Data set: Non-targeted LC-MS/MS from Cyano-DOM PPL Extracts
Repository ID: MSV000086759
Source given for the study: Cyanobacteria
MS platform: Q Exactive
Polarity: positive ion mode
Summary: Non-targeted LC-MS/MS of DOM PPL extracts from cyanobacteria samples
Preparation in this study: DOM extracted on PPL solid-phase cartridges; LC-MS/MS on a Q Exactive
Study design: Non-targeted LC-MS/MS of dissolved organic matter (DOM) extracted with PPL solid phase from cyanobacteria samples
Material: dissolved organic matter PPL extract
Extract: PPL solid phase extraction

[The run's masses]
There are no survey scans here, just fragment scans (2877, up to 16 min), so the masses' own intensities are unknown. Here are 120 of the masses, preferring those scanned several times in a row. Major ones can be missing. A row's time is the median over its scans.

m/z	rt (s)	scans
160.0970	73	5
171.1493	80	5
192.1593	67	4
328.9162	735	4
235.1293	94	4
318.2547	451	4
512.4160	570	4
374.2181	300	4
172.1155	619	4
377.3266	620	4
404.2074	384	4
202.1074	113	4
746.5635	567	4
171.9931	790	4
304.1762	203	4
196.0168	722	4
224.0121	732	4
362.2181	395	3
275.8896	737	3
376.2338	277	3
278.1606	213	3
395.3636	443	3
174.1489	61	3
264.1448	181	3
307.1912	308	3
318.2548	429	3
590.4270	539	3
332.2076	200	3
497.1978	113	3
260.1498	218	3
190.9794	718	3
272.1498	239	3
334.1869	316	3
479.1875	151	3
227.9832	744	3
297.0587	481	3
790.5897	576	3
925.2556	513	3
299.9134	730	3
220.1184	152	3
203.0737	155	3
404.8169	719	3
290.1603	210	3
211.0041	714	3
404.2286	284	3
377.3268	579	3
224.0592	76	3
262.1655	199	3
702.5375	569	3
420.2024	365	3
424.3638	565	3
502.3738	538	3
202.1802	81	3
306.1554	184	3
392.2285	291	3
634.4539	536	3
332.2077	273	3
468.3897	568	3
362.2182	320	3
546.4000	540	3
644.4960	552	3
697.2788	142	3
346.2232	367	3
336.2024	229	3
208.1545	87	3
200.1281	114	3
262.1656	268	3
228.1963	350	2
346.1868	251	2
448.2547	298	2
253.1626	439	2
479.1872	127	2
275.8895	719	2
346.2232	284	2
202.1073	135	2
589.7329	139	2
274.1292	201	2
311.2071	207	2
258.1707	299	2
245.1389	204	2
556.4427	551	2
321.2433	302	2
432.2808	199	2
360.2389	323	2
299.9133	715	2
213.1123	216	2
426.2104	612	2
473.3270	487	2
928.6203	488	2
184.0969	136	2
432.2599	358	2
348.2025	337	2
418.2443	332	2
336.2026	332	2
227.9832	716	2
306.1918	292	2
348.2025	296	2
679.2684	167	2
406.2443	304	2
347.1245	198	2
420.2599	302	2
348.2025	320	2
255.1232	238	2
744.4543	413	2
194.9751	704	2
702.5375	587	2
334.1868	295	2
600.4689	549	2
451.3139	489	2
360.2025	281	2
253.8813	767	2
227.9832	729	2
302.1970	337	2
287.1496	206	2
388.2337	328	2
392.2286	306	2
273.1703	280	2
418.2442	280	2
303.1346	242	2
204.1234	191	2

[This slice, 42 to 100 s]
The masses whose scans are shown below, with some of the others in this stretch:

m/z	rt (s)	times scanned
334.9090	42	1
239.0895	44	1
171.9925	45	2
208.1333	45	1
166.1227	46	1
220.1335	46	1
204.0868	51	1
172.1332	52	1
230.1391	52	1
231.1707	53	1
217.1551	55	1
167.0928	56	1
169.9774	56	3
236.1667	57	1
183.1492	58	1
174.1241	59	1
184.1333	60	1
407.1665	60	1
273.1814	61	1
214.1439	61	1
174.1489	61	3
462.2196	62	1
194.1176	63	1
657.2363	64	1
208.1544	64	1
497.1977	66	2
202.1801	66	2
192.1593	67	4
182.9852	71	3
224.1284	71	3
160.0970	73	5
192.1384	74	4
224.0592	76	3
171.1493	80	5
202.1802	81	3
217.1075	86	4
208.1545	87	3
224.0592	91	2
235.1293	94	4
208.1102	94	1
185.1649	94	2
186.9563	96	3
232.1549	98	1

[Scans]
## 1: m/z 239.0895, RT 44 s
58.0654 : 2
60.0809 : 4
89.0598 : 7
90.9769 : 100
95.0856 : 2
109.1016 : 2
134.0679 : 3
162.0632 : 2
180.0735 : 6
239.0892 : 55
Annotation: Composition C10H16NaO5+; not identified further. This ion alone may not settle the call. Much of the strong signal is not assigned to this ion.

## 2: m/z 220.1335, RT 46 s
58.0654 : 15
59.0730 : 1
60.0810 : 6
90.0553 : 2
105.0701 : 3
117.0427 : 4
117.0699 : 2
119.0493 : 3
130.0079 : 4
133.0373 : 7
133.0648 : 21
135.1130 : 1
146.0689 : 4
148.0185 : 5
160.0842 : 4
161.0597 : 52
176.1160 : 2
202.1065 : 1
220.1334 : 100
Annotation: Composition C13H18NO2+; not identified further.
Annotated peaks: 220.1334 precursor | 161.0597 C10H9O2+ | 133.0648 C9H9O+ | 119.0493 C8H7O+ | 105.0701 C8H9+ | 90.0553 C3H8NO2+ | 60.0810 C3H10N+ | 58.0654 C3H8N+

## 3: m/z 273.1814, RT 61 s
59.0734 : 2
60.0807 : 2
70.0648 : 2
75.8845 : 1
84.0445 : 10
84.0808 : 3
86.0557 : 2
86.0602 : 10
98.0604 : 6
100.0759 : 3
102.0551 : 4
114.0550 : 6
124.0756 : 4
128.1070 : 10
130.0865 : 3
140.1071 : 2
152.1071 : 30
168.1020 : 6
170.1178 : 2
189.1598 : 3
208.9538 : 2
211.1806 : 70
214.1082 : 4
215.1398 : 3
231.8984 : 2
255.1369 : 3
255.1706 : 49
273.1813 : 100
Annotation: Ion C13H25N2O4+, likely [M+H]+ of C13H24N2O4; structure open.
Annotated peaks: 273.1813 precursor | 255.1706 C13H23N2O3+ | 214.1082 C10H16NO4+ | 211.1806 C12H23N2O+ | 189.1598 C9H21N2O2+ | 168.1020 C9H14NO2+ | 152.1071 C9H14NO+ | 130.0865 C6H12NO2+ | 128.1070 C7H14NO+ | 124.0756 C7H10NO+ | 114.0550 C5H8NO2+ | 102.0551 C4H8NO2+ | 100.0759 C5H10NO+ | 98.0604 C5H8NO+ | 86.0602 C4H8NO+ | 84.0808 C5H10N+ | 84.0445 C4H6NO+

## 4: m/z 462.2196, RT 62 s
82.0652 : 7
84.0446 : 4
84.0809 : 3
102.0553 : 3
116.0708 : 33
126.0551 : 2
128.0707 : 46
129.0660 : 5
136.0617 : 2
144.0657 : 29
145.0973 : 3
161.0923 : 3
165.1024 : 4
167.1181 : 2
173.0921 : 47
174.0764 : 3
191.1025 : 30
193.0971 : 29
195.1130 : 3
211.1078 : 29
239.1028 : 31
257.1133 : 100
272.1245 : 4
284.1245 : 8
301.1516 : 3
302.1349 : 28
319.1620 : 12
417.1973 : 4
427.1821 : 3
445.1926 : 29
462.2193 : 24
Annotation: Tentative composition C18H32N5O9+.
Annotated peaks: 462.2193 precursor | 445.1926 C18H29N4O9+ | 319.1620 C12H23N4O6+ | 302.1349 C12H20N3O6+ | 284.1245 C12H18N3O5+ | 257.1133 C11H17N2O5+ | 239.1028 C11H15N2O4+ | 211.1078 C10H15N2O3+ | 193.0971 C10H13N2O2+ | 191.1025 C7H15N2O4+ | 173.0921 C7H13N2O3+ | 165.1024 C9H13N2O+ | 144.0657 C6H10NO3+ | 129.0660 C5H9N2O2+ | 128.0707 C6H10NO2+ | 116.0708 C5H10NO2+ | 84.0446 C4H6NO+ | 82.0652 C5H8N+
Possible structures for C18H31N5O9 [M+H]+ (probability): CC(O)C(=O)NC(C)C(=O)NC(CCC(=O)NC(CCCC(N)C(=O)O)C(=O)O)C(N)=O (in silico) (0.11) | not listed (0.89)

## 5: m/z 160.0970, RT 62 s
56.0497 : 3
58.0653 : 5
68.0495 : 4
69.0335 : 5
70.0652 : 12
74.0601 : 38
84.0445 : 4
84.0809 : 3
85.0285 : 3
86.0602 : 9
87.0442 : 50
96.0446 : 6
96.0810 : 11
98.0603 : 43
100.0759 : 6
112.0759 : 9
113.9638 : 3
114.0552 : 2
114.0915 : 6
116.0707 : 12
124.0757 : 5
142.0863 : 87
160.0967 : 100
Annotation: [M+H-H2O]+ of C7H15NO4; probably CC(NCCCC(=O)O)C(O)O or a near isomer.
Annotated peaks: 160.0967 precursor | 142.0863 C7H12NO2+ | 124.0757 C7H10NO+ | 116.0707 C5H10NO2+ | 114.0915 C6H12NO+ | 112.0759 C6H10NO+ | 100.0759 C5H10NO+ | 98.0603 C5H8NO+ | 96.0810 C6H10N+ | 96.0446 C5H6NO+ | 87.0442 C4H7O2+ | 86.0602 C4H8NO+ | 84.0445 C4H6NO+ | 74.0601 C3H8NO+ | 70.0652 C4H8N+ | 69.0335 C4H5O+ | 68.0495 C4H6N+ | 58.0653 C3H8N+
Possible structures for C7H15NO4 [M+H-H2O]+ (probability): CC(NCCCC(=O)O)C(O)O (0.32) | not listed (0.68)

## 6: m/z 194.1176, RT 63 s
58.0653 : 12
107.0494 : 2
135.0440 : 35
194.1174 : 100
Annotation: [M]+ of C11H16NO2; a weak lead is (4-carboxyphenyl)methyl-trimethylazanium, C[N+](C)(C)Cc1ccc(C(=O)O)cc1 or something close to it.
Annotated peaks: 194.1174 precursor | 135.0440 C8H7O2+ | 107.0494 C7H7O+ | 58.0653 C3H8N+
Possible structures for C11H16NO2 [M]+ (probability): (4-carboxyphenyl)methyl-trimethylazanium, C[N+](C)(C)Cc1ccc(C(=O)O)cc1 (0.35) | (3-carboxyphenyl)methyl-trimethylazanium, C[N+](C)(C)Cc1cccc(C(=O)O)c1 (0.06) | not listed (0.59)

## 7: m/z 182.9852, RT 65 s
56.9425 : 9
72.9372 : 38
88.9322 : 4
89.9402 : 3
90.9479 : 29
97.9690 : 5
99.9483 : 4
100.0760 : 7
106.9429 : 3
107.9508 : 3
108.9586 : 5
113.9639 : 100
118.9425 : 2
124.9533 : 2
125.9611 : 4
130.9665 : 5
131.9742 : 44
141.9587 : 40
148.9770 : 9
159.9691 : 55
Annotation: Reads as inorganic or metal-containing ion.

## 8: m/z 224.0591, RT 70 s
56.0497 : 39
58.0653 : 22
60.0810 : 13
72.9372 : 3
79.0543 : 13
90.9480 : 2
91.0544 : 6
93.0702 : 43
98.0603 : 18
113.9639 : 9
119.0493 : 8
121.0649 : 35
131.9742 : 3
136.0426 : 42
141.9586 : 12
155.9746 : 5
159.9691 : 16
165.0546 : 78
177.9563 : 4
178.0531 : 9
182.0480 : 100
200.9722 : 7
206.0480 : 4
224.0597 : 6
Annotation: [M+H]+ of C7H13NO5S; best candidate, uncertain: N-acetyl-methionine sulfone, CC(=O)NC(CCS(C)(=O)=O)C(=O)O. Likely class: Carboxylic acids and derivatives.
Annotated peaks: 224.0597 precursor | 206.0480 C7H12NO4S+ | 182.0480 C5H12NO4S+ | 178.0531 C6H12NO3S+ | 136.0426 C4H10NO2S+ | 113.9639 C3NO2S+ | 98.0603 C5H8NO+ | 93.0702 C7H9+ | 91.0544 C7H7+ | 79.0543 C6H7+ | 60.0810 C3H10N+ | 58.0653 C3H8N+ | 56.0497 C3H6N+
Possible structures for C7H13NO5S [M+H]+ (probability): N-acetyl-methionine sulfone, CC(=O)NC(CCS(C)(=O)=O)C(=O)O (0.61) | not listed (0.39)

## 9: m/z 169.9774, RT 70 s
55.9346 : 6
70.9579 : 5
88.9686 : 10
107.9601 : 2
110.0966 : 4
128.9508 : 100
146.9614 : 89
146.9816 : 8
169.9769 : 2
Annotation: Reads as inorganic or metal-containing ion.

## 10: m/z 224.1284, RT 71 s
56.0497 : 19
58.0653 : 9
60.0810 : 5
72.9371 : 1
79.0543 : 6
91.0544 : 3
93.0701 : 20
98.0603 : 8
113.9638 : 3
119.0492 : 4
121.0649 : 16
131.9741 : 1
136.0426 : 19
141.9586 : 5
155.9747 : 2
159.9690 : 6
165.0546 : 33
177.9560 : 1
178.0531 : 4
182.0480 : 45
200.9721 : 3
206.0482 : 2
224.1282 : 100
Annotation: Composition C12H18NO3+; not identified further. This scan alone may not settle the call.
Annotated peaks: 224.1282 precursor | 165.0546 C9H9O3+ | 121.0649 C8H9O+ | 119.0492 C8H7O+ | 98.0603 C5H8NO+ | 93.0701 C7H9+ | 91.0544 C7H7+ | 79.0543 C6H7+ | 60.0810 C3H10N+ | 58.0653 C3H8N+ | 56.0497 C3H6N+

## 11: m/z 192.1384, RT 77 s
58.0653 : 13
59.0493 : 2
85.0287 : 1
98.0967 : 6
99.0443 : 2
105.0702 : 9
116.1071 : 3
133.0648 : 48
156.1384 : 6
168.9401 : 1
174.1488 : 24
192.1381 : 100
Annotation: Composition C12H18NO+; not identified further. This scan alone may not settle the call.
Annotated peaks: 192.1381 precursor | 133.0648 C9H9O+ | 116.1071 C6H14NO+ | 105.0702 C8H9+ | 98.0967 C6H12N+ | 58.0653 C3H8N+
Possible structures for C12H18NO [M]+ (probability): (4-acetylphenyl)methyl-trimethylazanium, CC(=O)c1ccc(C[N+](C)(C)C)cc1 (0.42) | trimethyl-(2-oxo-3-phenylpropyl)azanium, C[N+](C)(C)CC(=O)Cc1ccccc1 (0.05) | trimethyl-(2-oxo-1-phenylpropyl)azanium, CC(=O)C(c1ccccc1)[N+](C)(C)C (0.05) | not listed (0.48)

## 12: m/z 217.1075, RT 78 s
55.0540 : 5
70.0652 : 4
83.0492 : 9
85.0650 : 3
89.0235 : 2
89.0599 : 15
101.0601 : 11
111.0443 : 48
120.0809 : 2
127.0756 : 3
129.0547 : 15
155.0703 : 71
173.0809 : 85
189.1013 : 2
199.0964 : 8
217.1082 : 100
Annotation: [M+H]+ of C10H16O5; a weak lead is Lactone G (AA-DEG), O=C1CCCCC(=O)OCCOCCO1 or something close to it.
Annotated peaks: 217.1082 precursor | 199.0964 C10H15O4+ | 173.0809 C8H13O4+ | 155.0703 C8H11O3+ | 129.0547 C6H9O3+ | 111.0443 C6H7O2+ | 101.0601 C5H9O2+ | 89.0599 C4H9O2+ | 83.0492 C5H7O+ | 55.0540 C4H7+
Possible structures for C10H16O5 [M+H]+ (probability): Lactone G (AA-DEG), O=C1CCCCC(=O)OCCOCCO1 (0.31) | not listed (0.69)

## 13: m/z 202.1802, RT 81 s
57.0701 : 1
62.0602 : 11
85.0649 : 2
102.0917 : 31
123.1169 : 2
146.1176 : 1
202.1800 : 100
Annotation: Likely 4-Hydroxy-1-(2-hydroxyethyl)-2,2,6,6-tetramethylpiperidine, CC1(C)CC(O)CC(C)(C)N1CCO (C11H23NO2, [M+H]+). Likely class: Piperidines.
Annotated peaks: 202.1800 precursor | 123.1169 C9H15+ | 102.0917 C5H12NO+ | 85.0649 C5H9O+ | 62.0602 C2H8NO+
Possible structures for C11H23NO2 [M+H]+ (probability): 4-Hydroxy-1-(2-hydroxyethyl)-2,2,6,6-tetramethylpiperidine, CC1(C)CC(O)CC(C)(C)N1CCO (0.78) | 1-(2-hydroxyethyl)-2,2,5,6-tetramethylpiperidin-4-ol, CC1C(O)CC(C)(C)N(CCO)C1C (0.04) | 1-(2-hydroxyethyl)-2,2,5,5-tetramethylpiperidin-4-ol, CC1(C)CN(CCO)C(C)(C)CC1O (0.04) | not listed (0.14)

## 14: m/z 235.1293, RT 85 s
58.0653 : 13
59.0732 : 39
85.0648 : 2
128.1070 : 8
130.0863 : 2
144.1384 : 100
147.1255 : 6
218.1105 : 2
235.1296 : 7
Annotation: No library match. Formula candidates: C9H19N2O5+ 0.77. Assuming C9H19N2O5+: assigned ions: 144.1384 C8H18NO+, 128.1070 C7H14NO+, 58.0653 C3H8N+.

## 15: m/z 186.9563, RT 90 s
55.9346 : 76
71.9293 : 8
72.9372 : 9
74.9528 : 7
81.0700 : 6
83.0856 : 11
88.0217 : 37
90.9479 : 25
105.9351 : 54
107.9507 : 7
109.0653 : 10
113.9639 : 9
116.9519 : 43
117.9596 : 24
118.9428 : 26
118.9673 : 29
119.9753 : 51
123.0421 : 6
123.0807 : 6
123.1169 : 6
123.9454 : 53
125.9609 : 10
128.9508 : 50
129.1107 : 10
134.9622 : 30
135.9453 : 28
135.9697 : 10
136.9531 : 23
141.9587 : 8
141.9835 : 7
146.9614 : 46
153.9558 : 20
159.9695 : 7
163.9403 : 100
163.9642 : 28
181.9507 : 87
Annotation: Reads as inorganic or metal-containing ion.

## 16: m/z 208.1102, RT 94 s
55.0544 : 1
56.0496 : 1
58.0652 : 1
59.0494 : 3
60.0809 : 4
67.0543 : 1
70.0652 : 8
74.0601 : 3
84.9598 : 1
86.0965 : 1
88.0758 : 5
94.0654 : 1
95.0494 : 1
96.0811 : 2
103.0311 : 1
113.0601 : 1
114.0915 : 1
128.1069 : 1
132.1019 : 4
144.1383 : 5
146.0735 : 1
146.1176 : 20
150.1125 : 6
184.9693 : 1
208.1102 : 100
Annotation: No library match. Formula candidates: C8H19NO3P+ 0.59. Assuming C8H19NO3P+: fragment formulas: 96.0811 C6H10N+, 86.0965 C5H12N+, 70.0652 C4H8N+, 60.0809 C3H10N+, 58.0652 C3H8N+.

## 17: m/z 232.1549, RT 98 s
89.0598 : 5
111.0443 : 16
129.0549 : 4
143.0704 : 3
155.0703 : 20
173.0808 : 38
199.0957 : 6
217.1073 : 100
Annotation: Composition C11H22NO4+; not identified further. Much of the strong signal is not assigned to this ion.

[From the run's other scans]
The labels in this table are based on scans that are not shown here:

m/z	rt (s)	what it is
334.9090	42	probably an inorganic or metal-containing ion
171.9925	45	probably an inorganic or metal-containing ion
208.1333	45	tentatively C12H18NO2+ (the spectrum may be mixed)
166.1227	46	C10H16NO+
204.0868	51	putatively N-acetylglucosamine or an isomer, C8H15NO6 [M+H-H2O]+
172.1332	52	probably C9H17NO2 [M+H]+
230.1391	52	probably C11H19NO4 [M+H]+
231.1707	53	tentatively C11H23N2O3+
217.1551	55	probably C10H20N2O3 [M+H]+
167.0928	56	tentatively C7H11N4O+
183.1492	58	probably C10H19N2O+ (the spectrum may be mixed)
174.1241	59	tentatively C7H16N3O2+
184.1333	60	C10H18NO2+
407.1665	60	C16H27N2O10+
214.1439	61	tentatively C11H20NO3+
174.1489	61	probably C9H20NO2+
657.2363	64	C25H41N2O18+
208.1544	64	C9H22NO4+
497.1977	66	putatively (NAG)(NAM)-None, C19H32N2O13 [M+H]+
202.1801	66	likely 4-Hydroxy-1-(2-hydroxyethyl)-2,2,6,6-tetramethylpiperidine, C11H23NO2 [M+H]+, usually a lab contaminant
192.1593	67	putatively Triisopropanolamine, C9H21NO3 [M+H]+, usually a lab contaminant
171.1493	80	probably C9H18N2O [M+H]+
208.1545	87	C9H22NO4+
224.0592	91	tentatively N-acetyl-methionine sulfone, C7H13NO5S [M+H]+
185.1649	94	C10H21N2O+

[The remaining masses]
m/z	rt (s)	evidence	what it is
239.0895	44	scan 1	probably C10H16NaO5+ (the spectrum may be mixed)
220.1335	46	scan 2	C13H18NO2+
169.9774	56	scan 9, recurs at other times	probably an inorganic or metal-containing ion (perhaps background, or a peak's tail)
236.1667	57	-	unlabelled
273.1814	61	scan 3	probably C13H24N2O4 [M+H]+
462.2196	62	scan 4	tentatively C18H32N5O9+
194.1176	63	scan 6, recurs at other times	tentatively (4-carboxyphenyl)methyl-trimethylazanium or an isomer, C11H16NO2 [M]+, usually a lab contaminant (perhaps background, or a peak's tail)
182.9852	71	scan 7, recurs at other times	probably an inorganic or metal-containing ion (perhaps background, or a peak's tail)
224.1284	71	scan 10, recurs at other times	probably C12H18NO3+ (perhaps background, or a peak's tail)
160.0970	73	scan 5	likely CC(NCCCC(=O)O)C(O)O or an isomer, C7H15NO4 [M+H-H2O]+
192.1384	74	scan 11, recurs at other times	probably C12H18NO+ (perhaps background, or a peak's tail)
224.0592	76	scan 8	tentatively N-acetyl-methionine sulfone, C7H13NO5S [M+H]+
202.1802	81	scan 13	likely 4-Hydroxy-1-(2-hydroxyethyl)-2,2,6,6-tetramethylpiperidine, C11H23NO2 [M+H]+, usually a lab contaminant
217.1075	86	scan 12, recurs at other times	tentatively Lactone G (AA-DEG) or an isomer, C10H16O5 [M+H]+, usually a lab contaminant (perhaps background, or a peak's tail)
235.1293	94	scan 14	unlabelled
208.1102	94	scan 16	unlabelled
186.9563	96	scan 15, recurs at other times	probably an inorganic or metal-containing ion (perhaps background, or a peak's tail)
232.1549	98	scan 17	probably C11H22NO4+ (the spectrum may be mixed)